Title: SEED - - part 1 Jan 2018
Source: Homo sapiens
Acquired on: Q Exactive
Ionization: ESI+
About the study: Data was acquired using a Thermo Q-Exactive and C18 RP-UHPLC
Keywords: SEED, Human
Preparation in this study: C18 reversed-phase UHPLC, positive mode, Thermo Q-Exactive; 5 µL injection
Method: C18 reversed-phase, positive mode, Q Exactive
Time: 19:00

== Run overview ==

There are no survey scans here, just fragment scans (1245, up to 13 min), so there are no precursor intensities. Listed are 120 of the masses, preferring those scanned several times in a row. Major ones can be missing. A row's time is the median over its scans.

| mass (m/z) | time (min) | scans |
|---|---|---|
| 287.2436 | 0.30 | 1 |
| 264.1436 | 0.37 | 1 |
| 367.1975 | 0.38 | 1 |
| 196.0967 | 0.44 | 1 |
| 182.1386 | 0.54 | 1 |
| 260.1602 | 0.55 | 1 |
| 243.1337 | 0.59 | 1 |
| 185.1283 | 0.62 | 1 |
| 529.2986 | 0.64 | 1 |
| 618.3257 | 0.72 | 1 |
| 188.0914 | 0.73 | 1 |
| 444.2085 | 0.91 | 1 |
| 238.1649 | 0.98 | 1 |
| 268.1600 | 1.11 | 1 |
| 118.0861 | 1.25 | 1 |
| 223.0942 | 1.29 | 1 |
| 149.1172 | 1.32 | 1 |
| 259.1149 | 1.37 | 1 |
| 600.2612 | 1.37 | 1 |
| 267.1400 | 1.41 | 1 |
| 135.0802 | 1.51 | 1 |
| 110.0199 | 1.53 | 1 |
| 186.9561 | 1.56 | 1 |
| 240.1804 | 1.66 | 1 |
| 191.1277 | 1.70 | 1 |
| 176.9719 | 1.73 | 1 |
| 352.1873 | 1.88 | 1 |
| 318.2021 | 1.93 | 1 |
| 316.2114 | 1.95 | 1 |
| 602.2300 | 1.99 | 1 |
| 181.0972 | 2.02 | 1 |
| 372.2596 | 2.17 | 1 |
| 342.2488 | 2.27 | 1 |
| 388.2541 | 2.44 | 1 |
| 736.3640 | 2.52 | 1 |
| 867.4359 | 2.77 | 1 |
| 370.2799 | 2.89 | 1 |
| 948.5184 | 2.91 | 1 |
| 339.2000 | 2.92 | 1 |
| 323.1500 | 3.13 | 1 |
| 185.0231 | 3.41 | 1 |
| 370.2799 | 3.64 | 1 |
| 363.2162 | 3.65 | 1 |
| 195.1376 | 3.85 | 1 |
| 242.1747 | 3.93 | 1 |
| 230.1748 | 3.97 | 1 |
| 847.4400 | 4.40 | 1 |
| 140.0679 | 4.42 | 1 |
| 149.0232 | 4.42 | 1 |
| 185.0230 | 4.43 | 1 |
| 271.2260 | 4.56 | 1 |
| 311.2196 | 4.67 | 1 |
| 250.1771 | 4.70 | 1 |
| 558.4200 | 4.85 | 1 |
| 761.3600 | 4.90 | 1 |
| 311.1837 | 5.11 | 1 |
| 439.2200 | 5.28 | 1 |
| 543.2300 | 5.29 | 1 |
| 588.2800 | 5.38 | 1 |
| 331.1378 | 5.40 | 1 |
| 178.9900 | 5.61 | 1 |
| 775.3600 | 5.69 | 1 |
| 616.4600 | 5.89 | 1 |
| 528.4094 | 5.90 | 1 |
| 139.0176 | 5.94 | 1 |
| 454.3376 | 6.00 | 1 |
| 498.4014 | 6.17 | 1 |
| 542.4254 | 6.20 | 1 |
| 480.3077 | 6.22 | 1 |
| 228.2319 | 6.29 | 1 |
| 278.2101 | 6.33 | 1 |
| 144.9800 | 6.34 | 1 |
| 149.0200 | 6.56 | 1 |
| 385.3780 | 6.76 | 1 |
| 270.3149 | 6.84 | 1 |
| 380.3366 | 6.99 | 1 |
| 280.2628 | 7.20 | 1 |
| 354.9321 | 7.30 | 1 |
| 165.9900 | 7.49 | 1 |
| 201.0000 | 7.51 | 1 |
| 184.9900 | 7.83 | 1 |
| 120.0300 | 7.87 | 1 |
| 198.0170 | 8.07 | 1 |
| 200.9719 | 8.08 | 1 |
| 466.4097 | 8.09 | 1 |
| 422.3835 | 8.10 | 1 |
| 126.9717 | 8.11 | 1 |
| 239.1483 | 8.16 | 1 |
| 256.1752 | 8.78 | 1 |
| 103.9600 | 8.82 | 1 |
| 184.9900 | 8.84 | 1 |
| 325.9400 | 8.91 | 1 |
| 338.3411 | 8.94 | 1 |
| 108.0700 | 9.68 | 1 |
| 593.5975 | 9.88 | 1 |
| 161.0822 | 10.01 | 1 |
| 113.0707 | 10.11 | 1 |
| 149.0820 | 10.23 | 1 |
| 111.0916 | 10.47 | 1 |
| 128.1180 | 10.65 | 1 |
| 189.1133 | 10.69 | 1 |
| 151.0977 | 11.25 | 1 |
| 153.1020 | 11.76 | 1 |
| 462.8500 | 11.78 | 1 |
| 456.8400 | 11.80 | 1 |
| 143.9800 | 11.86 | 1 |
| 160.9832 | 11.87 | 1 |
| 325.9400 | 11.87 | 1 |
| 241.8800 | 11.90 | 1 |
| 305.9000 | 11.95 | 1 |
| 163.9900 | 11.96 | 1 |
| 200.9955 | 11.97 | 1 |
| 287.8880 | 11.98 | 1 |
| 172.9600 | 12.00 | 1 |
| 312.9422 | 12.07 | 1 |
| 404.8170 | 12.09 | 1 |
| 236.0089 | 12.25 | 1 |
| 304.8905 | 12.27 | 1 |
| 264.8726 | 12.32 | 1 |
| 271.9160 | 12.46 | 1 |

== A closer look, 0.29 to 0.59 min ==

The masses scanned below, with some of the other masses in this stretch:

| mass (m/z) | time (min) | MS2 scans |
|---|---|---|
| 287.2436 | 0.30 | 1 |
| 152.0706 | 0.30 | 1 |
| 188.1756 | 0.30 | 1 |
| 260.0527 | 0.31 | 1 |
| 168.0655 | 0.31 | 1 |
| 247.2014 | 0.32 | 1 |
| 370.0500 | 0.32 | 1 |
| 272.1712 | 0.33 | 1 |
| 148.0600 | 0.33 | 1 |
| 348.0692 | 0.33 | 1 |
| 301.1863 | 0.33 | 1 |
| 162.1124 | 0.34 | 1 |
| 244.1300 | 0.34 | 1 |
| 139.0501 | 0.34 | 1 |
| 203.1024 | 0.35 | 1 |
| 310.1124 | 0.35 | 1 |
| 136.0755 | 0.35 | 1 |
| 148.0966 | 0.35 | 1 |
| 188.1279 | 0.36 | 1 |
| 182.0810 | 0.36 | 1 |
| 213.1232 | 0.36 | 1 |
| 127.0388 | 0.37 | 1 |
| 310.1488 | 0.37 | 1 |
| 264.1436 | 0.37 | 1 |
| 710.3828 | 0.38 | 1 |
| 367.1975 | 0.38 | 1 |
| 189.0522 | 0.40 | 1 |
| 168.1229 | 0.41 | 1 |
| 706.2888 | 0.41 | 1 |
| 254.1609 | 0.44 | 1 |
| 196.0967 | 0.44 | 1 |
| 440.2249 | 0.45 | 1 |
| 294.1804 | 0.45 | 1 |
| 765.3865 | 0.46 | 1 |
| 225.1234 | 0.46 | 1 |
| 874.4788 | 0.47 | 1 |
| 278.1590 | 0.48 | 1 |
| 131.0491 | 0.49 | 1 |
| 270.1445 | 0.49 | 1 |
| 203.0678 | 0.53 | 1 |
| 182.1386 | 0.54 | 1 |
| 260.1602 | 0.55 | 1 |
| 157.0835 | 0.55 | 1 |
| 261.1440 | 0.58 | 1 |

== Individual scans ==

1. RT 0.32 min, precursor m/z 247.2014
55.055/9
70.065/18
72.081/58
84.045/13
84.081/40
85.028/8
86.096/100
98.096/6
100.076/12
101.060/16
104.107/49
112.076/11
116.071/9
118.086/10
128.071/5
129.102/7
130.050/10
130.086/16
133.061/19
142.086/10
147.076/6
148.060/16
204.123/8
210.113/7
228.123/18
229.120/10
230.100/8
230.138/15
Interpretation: Best ion formula, uncertain: C12H27N2O3+.
Peak formulas, by exact mass:
m/z 147.076 C5H11N2O3+ (loss of C7H16)
m/z 133.061 C4H9N2O3+ (loss of C8H18)
m/z 130.086 C6H12NO2+ (loss of C6H15NO)
m/z 130.050 C5H8NO3+
m/z 129.102 C6H13N2O+ (loss of C6H14O2)
m/z 128.071 C6H10NO2+
m/z 118.086 C5H12NO2+ (loss of C7H15NO)
m/z 116.071 C5H10NO2+ (loss of C7H17NO)
m/z 112.076 C6H10NO+
m/z 104.107 C5H14NO+ (loss of C7H13NO2)
m/z 101.060 C5H9O2+ (loss of C7H18N2O)
m/z 100.076 C5H10NO+ (loss of C7H17NO2)
m/z 98.096 C6H12N+ (loss of C6H15NO3)
m/z 86.096 C5H12N+ (loss of C7H15NO3)
m/z 85.028 C4H5O2+
m/z 84.081 C5H10N+ (loss of C7H17NO3)
m/z 84.045 C4H6NO+
m/z 72.081 C4H10N+ (loss of C8H17NO3)
m/z 70.065 C4H8N+ (loss of C8H19NO3)
m/z 55.055 C4H7+ (loss of C8H20N2O3)

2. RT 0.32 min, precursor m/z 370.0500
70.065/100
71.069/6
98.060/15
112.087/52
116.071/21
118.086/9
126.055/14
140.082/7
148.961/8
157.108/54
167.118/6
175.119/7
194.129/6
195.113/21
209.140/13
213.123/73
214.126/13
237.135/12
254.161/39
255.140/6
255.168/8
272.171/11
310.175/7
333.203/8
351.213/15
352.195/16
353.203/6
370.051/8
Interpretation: Small ions: 167.118 C9H15N2O+, 157.108 C6H13N4O+, 140.082 C6H10N3O+, 126.055 C6H8NO2+, 118.086 C5H12NO2+, 116.071 C5H10NO2+, 112.087 C5H10N3+, 98.060 C5H8NO+, 70.065 C4H8N+.

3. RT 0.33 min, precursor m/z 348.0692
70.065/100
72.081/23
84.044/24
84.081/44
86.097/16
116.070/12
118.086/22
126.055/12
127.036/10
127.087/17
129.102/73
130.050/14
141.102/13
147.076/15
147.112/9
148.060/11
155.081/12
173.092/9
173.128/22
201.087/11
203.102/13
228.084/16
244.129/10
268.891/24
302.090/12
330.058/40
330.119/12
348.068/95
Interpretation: Precursor loses H2O to 330.058. Small ions: 173.092 C7H13N2O3+, 147.112 C6H15N2O2+, 147.076 C5H11N2O3+, 141.102 C7H13N2O+, 130.050 C5H8NO3+, 129.102 C6H13N2O+, 127.087 C6H11N2O+, 126.055 C6H8NO2+, 118.086 C5H12NO2+, 116.070 C5H10NO2+, 86.097 C5H12N+, 84.081 C5H10N+, 84.044 C4H6NO+, 72.081 C4H10N+, 70.065 C4H8N+.

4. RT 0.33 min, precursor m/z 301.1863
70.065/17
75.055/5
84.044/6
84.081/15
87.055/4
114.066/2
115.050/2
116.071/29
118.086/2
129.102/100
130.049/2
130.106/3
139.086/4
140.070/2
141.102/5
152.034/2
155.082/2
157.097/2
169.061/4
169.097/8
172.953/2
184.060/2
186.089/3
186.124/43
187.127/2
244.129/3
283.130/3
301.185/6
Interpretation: Tentatively Gly-Lys-Pro, NCCCCC(NC(=O)CN)C(=O)N1CCCC1C(=O)O or a related isomer (C13H24N4O4, [M+H]+).
Peak formulas, by exact mass:
m/z 301.185 C13H25N4O4+ (precursor)
m/z 186.124 C8H16N3O2+ (loss of C5H9NO2)
m/z 169.097 C8H13N2O2+ (loss of C5H12N2O2)
m/z 169.061 C7H9N2O3+ (loss of C6H16N2O)
m/z 141.102 C7H13N2O+ (loss of C6H12N2O3)
m/z 129.102 C6H13N2O+ (loss of C7H12N2O3)
m/z 116.071 C5H10NO2+ (loss of C8H15N3O2)
m/z 87.055 C3H7N2O+
m/z 84.081 C5H10N+
m/z 84.044 C4H6NO+
m/z 75.055 C2H7N2O+
m/z 70.065 C4H8N+

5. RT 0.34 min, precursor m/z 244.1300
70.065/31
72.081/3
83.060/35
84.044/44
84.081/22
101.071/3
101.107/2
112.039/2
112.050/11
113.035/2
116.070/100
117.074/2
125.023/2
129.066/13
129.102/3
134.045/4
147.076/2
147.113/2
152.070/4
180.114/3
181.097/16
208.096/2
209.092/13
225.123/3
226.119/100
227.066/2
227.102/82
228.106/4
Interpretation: Tentatively glutaminylproline, NC(=O)CCC(N)C(=O)N1CCCC1C(=O)O or a related isomer (C10H17N3O4, [M+H]+). Likely class: Carboxylic acids and derivatives.
Peak formulas, by exact mass:
m/z 227.102 C10H15N2O4+ (loss of NH3)
m/z 226.119 C10H16N3O3+ (loss of H2O)
m/z 209.092 C10H13N2O3+ (loss of H2O + NH3)
m/z 181.097 C9H13N2O2+ (loss of CH5NO2)
m/z 134.045 C4H8NO4+ (loss of C6H10N2)
m/z 129.066 C5H9N2O2+ (loss of C5H9NO2)
m/z 116.070 C5H10NO2+ (loss of C5H8N2O2)
m/z 112.050 C4H6N3O+ (loss of C6H12O3)
m/z 84.081 C5H10N+ (loss of C5H8N2O4)
m/z 84.044 C4H6NO+ (loss of C6H12N2O3)
m/z 83.060 C4H7N2+ (loss of C6H11NO4)
m/z 70.065 C4H8N+ (loss of C6H10N2O4)

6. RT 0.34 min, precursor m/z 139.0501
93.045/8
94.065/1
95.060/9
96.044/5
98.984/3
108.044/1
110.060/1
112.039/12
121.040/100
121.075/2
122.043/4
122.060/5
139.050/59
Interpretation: [M+H]+ of C6H6N2O2, probably Urocanic acid, O=C(O)C=Cc1cnc[nH]1. Likely class: Azoles.
Peak formulas, by exact mass:
m/z 139.050 C6H7N2O2+ (precursor)
m/z 121.040 C6H5N2O+ (loss of H2O)
m/z 112.039 C5H6NO2+ (loss of HCN)
m/z 96.044 C5H6NO+ (loss of HNCO)
m/z 95.060 C5H7N2+ (loss of CO2)
m/z 93.045 C5H5N2+ (loss of CH2O2)
Ranked candidates for C6H6N2O2 [M+H]+:
Urocanic acid, O=C(O)C=Cc1cnc[nH]1: 89%
not listed: 11%

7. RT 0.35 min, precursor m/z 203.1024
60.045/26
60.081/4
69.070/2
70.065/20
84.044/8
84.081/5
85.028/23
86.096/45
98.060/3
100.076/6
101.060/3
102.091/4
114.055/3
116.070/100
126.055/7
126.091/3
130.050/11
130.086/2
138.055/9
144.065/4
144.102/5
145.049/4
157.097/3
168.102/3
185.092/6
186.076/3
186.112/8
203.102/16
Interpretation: Tentatively Ser-Pro, NC(CO)C(=O)N1CCCC1C(=O)O or a related isomer (C8H14N2O4, [M+H]+). Likely class: Carboxylic acids and derivatives.
Peak formulas, by exact mass:
m/z 203.102 C8H15N2O4+ (precursor)
m/z 185.092 C8H13N2O3+ (loss of H2O)
m/z 144.102 C7H14NO2+ (loss of CHNO2)
m/z 138.055 C7H8NO2+
m/z 130.050 C5H8NO3+ (loss of C3H7NO)
m/z 126.055 C6H8NO2+ (loss of C2H7NO2)
m/z 116.070 C5H10NO2+ (loss of C3H5NO2)
m/z 102.091 C5H12NO+ (loss of C3H3NO3)
m/z 100.076 C5H10NO+ (loss of C3H5NO3)
m/z 86.096 C5H12N+ (loss of C3H3NO4)
m/z 85.028 C4H5O2+ (loss of C4H10N2O2)
m/z 84.081 C5H10N+ (loss of C3H5NO4)
m/z 84.044 C4H6NO+ (loss of C4H9NO3)
m/z 70.065 C4H8N+ (loss of C4H7NO4)
m/z 60.045 C2H6NO+ (loss of C6H9NO3)

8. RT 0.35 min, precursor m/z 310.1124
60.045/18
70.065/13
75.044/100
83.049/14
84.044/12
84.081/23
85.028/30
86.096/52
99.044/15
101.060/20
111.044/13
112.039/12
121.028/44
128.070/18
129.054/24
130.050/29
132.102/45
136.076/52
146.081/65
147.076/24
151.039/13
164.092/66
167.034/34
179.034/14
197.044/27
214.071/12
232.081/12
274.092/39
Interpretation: Ion C11H20NO9+, likely [M+H]+ of C11H19NO9; structure open. This scan alone may not settle the call.
Peak formulas, by exact mass:
m/z 274.092 C11H16NO7+ (loss of 2 H2O)
m/z 232.081 C9H14NO6+ (loss of C2H6O3)
m/z 214.071 C9H12NO5+
m/z 197.044 C9H9O5+
m/z 179.034 C9H7O4+
m/z 167.034 C8H7O4+
m/z 164.092 C6H14NO4+ (loss of C5H6O5)
m/z 151.039 C8H7O3+
m/z 146.081 C6H12NO3+ (loss of C5H8O6)
m/z 136.076 C8H10NO+
m/z 132.102 C6H14NO2+ (loss of C5H6O7)
m/z 130.050 C5H8NO3+ (loss of C6H12O6)
m/z 129.054 C6H9O3+ (loss of C5H11NO6)
m/z 128.070 C6H10NO2+ (loss of C5H10O7)
m/z 121.028 C7H5O2+
m/z 112.039 C5H6NO2+ (loss of C6H14O7)
m/z 111.044 C6H7O2+ (loss of C5H13NO7)
m/z 101.060 C5H9O2+
m/z 99.044 C5H7O2+
m/z 86.096 C5H12N+
m/z 85.028 C4H5O2+
m/z 84.081 C5H10N+
m/z 84.044 C4H6NO+
m/z 83.049 C5H7O+
m/z 75.044 C3H7O2+
m/z 70.065 C4H8N+
m/z 60.045 C2H6NO+
Ranked candidates for C11H19NO9 [M+H]+:
N-acetylneuraminate, CC(=O)NC1C(O)CC(O)(C(=O)O)OC1C(O)C(O)CO: 18%
Aceneuramic acid, CC(=O)NC(C(O)CC(=O)C(=O)O)C(O)C(O)C(O)CO: 12%
CC(=O)NC(C(O)C(O)CO)C1OC(O)(C(=O)O)CC1O: 6%
CC(=O)NC1C(O)CC(O)(C(=O)O)OC(C(O)CO)C1O: 5%
3-acetamido-4,6,7,8,9-pentahydroxy-2-oxononanoic acid, CC(=O)NC(C(=O)C(=O)O)C(O)CC(O)C(O)C(O)CO: 3%
not listed: 56%

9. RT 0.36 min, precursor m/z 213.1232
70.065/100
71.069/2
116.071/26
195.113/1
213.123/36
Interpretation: [M+H]+ of C10H16N2O3; probably Pro-Pro, O=C(O)C1CCCN1C(=O)C1CCCN1 or a near isomer. Likely class: Carboxylic acids and derivatives.
Peak formulas, by exact mass:
m/z 213.123 C10H17N2O3+ (precursor)
m/z 116.071 C5H10NO2+ (loss of C5H7NO)
m/z 70.065 C4H8N+ (loss of C6H9NO3)

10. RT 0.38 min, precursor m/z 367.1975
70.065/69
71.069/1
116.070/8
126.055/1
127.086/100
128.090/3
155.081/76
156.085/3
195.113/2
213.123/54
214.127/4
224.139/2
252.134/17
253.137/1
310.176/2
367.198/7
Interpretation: Tentatively NCC(=O)N1CCCC1C(=O)N1CCCC1C(=O)N1CCCC1C(=O)O or a related isomer (C17H26N4O5, [M+H]+). Likely class: Polypeptides.
Peak formulas, by exact mass:
m/z 367.198 C17H27N4O5+ (precursor)
m/z 252.134 C12H18N3O3+ (loss of C5H9NO2)
m/z 213.123 C10H17N2O3+ (loss of C7H10N2O2)
m/z 155.081 C7H11N2O2+
m/z 127.086 C6H11N2O+
m/z 116.070 C5H10NO2+
m/z 70.065 C4H8N+

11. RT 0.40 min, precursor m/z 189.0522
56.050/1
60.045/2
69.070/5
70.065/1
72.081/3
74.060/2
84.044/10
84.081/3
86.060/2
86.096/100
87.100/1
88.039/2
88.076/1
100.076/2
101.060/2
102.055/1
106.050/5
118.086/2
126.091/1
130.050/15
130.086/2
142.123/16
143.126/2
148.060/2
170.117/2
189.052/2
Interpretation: Small ions: 130.050 C5H8NO3+, 84.044 C4H6NO+.

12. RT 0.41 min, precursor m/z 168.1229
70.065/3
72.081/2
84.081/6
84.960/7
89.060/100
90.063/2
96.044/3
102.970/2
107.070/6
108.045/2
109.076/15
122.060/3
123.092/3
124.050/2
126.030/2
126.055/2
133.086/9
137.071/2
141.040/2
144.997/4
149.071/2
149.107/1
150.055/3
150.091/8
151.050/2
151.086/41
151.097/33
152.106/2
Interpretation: [M+NH4]+ of C6H14O4; best candidate, uncertain: Triethylene glycol, OCCOCCOCCO.
Peak formulas, by exact mass:
m/z 151.097 C6H15O4+ (loss of NH3)
m/z 133.086 C6H13O3+ (loss of H2O + NH3)
m/z 107.070 C4H11O3+ (loss of C2H7NO)
m/z 89.060 C4H9O2+
Ranked candidates for C6H14O4 [M+NH4]+:
Triethylene glycol, OCCOCCOCCO: 53%
1-[1-(1-hydroxyethoxy)ethoxy]ethanol, CC(O)OC(C)OC(C)O: 3%
not listed: 44%

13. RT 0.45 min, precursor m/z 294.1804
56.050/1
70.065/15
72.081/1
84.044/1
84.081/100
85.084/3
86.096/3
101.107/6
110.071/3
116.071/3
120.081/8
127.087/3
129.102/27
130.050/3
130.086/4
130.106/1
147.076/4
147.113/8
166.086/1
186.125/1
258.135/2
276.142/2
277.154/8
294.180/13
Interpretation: Tentatively Lysylphenylalanine, NCCCCC(N)C(=O)NC(Cc1ccccc1)C(=O)O or a related isomer (C15H23N3O3, [M+H]+). Likely class: Carboxylic acids and derivatives.
Peak formulas, by exact mass:
m/z 294.180 C15H24N3O3+ (precursor)
m/z 277.154 C15H21N2O3+ (loss of NH3)
m/z 147.113 C6H15N2O2+ (loss of C9H9NO)
m/z 129.102 C6H13N2O+ (loss of C9H11NO2)
m/z 120.081 C8H10N+ (loss of C7H14N2O3)
m/z 101.107 C5H13N2+ (loss of C10H11NO3)
m/z 84.081 C5H10N+
m/z 70.065 C4H8N+

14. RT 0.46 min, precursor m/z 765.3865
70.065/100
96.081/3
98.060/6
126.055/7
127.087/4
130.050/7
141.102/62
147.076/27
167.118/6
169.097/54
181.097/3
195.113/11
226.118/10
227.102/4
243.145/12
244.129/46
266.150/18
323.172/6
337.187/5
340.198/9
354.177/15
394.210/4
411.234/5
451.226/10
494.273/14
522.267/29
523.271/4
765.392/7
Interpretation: Ion C33H53N10O11+, likely [M+H]+ of C33H52N10O11; structure open.
Peak formulas, by exact mass:
m/z 765.392 C33H53N10O11+ (precursor)
m/z 266.150 C13H20N3O3+
m/z 244.129 C10H18N3O4+
m/z 243.145 C10H19N4O3+
m/z 226.118 C10H16N3O3+
m/z 195.113 C10H15N2O2+
m/z 169.097 C8H13N2O2+
m/z 167.118 C9H15N2O+
m/z 147.076 C5H11N2O3+
m/z 141.102 C7H13N2O+
m/z 130.050 C5H8NO3+
m/z 126.055 C6H8NO2+
m/z 98.060 C5H8NO+
m/z 70.065 C4H8N+
Ranked candidates for C33H52N10O11 [M+H]+:
CC(N)C(=O)N1CCCC1C(=O)N1CCCC1C(=O)NC(C)C(=O)NCC(=O)NC(CCC(N)=O)C(=O)N1CCCC1C(=O)NC(CCC(N)=O)C(=O)O (in silico): 11%
not listed: 89%

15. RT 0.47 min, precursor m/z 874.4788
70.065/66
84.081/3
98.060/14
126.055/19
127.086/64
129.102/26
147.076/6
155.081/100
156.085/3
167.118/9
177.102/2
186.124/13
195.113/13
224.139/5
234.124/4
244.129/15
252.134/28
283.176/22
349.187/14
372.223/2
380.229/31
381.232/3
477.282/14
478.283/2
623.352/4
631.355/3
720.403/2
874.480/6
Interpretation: Ion C40H64N11O11+, likely [M+H]+ of C40H63N11O11; structure open. Likely class: Polypeptides.
Peak formulas, by exact mass:
m/z 874.480 C40H64N11O11+ (precursor)
m/z 252.134 C12H18N3O3+
m/z 244.129 C10H18N3O4+
m/z 224.139 C11H18N3O2+
m/z 195.113 C10H15N2O2+
m/z 186.124 C8H16N3O2+
m/z 167.118 C9H15N2O+
m/z 155.081 C7H11N2O2+
m/z 147.076 C5H11N2O3+
m/z 129.102 C6H13N2O+
m/z 127.086 C6H11N2O+
m/z 126.055 C6H8NO2+
m/z 98.060 C5H8NO+
m/z 70.065 C4H8N+
Ranked candidates for C40H63N11O11 [M+H]+:
NCCCCC(NC(=O)CNC(=O)C1CCCN1C(=O)C1CCCN1C(=O)C1CCCN1C(=O)C1CCCN1C(=O)CN)C(=O)N1CCCC1C(=O)NC(CCC(N)=O)C(=O)O (in silico): 14%
not listed: 86%

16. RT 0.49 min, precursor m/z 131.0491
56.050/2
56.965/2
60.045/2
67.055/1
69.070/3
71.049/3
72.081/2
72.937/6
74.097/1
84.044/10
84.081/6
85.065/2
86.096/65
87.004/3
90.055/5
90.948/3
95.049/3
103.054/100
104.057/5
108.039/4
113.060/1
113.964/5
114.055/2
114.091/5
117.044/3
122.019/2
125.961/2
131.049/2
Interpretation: Precursor loses CO to 103.054. Small ions: 103.054 C8H7+, 84.081 C5H10N+.

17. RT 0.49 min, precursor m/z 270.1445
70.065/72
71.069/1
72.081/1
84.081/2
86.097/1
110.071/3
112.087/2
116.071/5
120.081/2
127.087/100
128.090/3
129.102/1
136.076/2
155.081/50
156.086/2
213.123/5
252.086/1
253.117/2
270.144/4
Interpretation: [M+H]+ of C12H19N3O4; probably Gly-Pro-Pro, NCC(=O)N1CCCC1C(=O)N1CCCC1C(=O)O or a near isomer. Likely class: Polypeptides.
Peak formulas, by exact mass:
m/z 270.144 C12H20N3O4+ (precursor)
m/z 213.123 C10H17N2O3+ (loss of C2H3NO)
m/z 155.081 C7H11N2O2+ (loss of C5H9NO2)
m/z 127.087 C6H11N2O+ (loss of C6H9NO3)
m/z 116.071 C5H10NO2+ (loss of C7H10N2O2)
m/z 70.065 C4H8N+

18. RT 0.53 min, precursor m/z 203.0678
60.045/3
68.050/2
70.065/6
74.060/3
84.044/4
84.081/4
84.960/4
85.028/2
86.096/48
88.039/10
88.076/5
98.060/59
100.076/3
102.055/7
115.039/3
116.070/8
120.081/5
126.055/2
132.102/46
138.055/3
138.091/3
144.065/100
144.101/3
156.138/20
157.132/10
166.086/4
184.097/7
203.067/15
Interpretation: Small ions: 144.065 C6H10NO3+, 116.070 C5H10NO2+, 102.055 C4H8NO2+, 98.060 C5H8NO+, 88.039 C3H6NO2+, 86.096 C5H12N+, 70.065 C4H8N+.

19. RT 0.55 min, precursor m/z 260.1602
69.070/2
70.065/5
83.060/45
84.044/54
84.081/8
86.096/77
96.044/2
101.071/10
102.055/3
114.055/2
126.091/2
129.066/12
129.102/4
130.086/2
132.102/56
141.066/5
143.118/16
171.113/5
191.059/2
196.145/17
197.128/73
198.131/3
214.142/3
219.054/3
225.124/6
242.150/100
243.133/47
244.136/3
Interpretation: Ion C11H22N3O4+, likely [M+H]+ of C11H21N3O4; structure open. Likely class: Carboxylic acids and derivatives.
Peak formulas, by exact mass:
m/z 243.133 C11H19N2O4+ (loss of NH3)
m/z 242.150 C11H20N3O3+ (loss of H2O)
m/z 225.124 C11H17N2O3+ (loss of H2O + NH3)
m/z 197.128 C10H17N2O2+ (loss of CH5NO2)
m/z 196.145 C10H18N3O+ (loss of CH2O2 + H2O)
m/z 171.113 C8H15N2O2+ (loss of C3H7NO2)
m/z 143.118 C7H15N2O+ (loss of C4H7NO3)
m/z 141.066 C6H9N2O2+ (loss of C5H13NO2)
m/z 132.102 C6H14NO2+ (loss of C5H8N2O2)
m/z 129.066 C5H9N2O2+ (loss of C6H13NO2)
m/z 101.071 C4H9N2O+ (loss of C7H13NO3)
m/z 86.096 C5H12N+ (loss of C6H10N2O4)
m/z 84.081 C5H10N+ (loss of C6H12N2O4)
m/z 84.044 C4H6NO+ (loss of C7H16N2O3)
m/z 83.060 C4H7N2+ (loss of C7H15NO4)
m/z 70.065 C4H8N+ (loss of C7H14N2O4)
Ranked candidates for C11H21N3O4 [M+H]+:
Gln-Ile, CCC(C)C(NC(=O)C(N)CCC(N)=O)C(=O)O: 10%
Gln-Leu, CC(C)CC(NC(=O)C(N)CCC(N)=O)C(=O)O: 6%
not listed: 84%

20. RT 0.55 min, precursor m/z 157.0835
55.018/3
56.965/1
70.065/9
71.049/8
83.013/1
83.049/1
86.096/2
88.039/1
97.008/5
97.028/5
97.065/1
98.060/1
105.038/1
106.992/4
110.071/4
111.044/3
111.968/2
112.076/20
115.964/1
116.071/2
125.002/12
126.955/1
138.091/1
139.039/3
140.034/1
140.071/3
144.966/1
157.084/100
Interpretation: Small ions: 116.071 C5H10NO2+, 112.076 C6H10NO+, 111.044 C6H7O2+, 110.071 C5H8N3+, 98.060 C5H8NO+, 97.028 C5H5O2+, 88.039 C3H6NO2+, 83.049 C5H7O+, 83.013 C4H3O2+.

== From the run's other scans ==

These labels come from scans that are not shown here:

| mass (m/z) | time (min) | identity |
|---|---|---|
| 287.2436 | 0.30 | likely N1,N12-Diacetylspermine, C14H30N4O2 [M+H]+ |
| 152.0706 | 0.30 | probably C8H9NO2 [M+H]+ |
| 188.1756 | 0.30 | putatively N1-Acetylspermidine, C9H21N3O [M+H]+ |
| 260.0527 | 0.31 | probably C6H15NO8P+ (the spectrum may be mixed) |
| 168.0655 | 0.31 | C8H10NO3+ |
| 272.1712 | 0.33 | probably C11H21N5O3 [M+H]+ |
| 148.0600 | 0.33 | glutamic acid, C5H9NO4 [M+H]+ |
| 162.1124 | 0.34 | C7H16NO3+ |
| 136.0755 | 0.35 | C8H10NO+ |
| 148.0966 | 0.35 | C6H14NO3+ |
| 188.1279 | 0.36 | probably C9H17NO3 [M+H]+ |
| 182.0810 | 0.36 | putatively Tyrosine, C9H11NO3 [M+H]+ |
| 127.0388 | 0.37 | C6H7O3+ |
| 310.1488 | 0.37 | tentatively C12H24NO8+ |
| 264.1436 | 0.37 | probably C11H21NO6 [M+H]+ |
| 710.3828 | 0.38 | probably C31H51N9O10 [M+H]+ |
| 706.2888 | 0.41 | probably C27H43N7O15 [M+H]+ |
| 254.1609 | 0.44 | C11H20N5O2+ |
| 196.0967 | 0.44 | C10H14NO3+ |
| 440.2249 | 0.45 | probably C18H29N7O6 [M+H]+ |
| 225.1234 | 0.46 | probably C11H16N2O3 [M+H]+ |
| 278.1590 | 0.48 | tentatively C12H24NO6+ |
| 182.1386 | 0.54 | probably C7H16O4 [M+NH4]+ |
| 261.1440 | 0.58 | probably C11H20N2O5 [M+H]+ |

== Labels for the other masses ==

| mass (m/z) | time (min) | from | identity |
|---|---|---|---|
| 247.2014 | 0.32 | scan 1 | tentatively C12H27N2O3+ |
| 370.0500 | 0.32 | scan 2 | no label |
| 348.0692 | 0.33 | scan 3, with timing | probably [M+K]+ of the molecule that gives 310.1124 (C11H19NO9) |
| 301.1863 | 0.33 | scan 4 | tentatively Gly-Lys-Pro or an isomer, C13H24N4O4 [M+H]+ |
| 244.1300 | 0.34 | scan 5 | tentatively glutaminylproline or an isomer, C10H17N3O4 [M+H]+ |
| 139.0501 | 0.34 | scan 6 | likely Urocanic acid, C6H6N2O2 [M+H]+ |
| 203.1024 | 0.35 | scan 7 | tentatively Ser-Pro or an isomer, C8H14N2O4 [M+H]+ |
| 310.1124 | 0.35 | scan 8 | probably C11H19NO9 [M+H]+ |
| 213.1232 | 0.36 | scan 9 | likely Pro-Pro or an isomer, C10H16N2O3 [M+H]+ |
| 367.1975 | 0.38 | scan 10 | tentatively NCC(=O)N1CCCC1C(=O)N1CCCC1C(=O)N1CCCC1C(=O)O or an isomer, C17H26N4O5 [M+H]+ |
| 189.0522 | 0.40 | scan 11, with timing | probably [M+K]+ of the molecule that gives 168.1229 (tentatively Triethylene glycol), usually a lab contaminant |
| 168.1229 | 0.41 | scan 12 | tentatively Triethylene glycol, C6H14O4 [M+NH4]+, usually a lab contaminant |
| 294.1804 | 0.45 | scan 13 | tentatively Lysylphenylalanine or an isomer, C15H23N3O3 [M+H]+ |
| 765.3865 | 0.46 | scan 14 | probably C33H52N10O11 [M+H]+ |
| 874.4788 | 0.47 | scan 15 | probably C40H63N11O11 [M+H]+ |
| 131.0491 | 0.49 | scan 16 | no label |
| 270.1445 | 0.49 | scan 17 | likely Gly-Pro-Pro or an isomer, C12H19N3O4 [M+H]+ |
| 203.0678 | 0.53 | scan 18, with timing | probably [M+K]+ of the molecule that gives 182.1386 (C7H16O4) |
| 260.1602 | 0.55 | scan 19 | probably C11H21N3O4 [M+H]+ |
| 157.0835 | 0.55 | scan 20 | no label |

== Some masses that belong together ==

- At 0.35 min, 2 masses probably come from one molecule, C11H19NO9: 310.1124 [M+H]+ and 348.0692 [M+K]+.
- At 0.41 min, 2 masses probably come from one molecule, tentatively Triethylene glycol (C6H14O4), usually a lab contaminant: 168.1229 [M+NH4]+ and 189.0522 [M+K]+.
- At 0.54 min, 2 masses probably come from one molecule, C7H16O4: 182.1386 [M+NH4]+ and 203.0678 [M+K]+.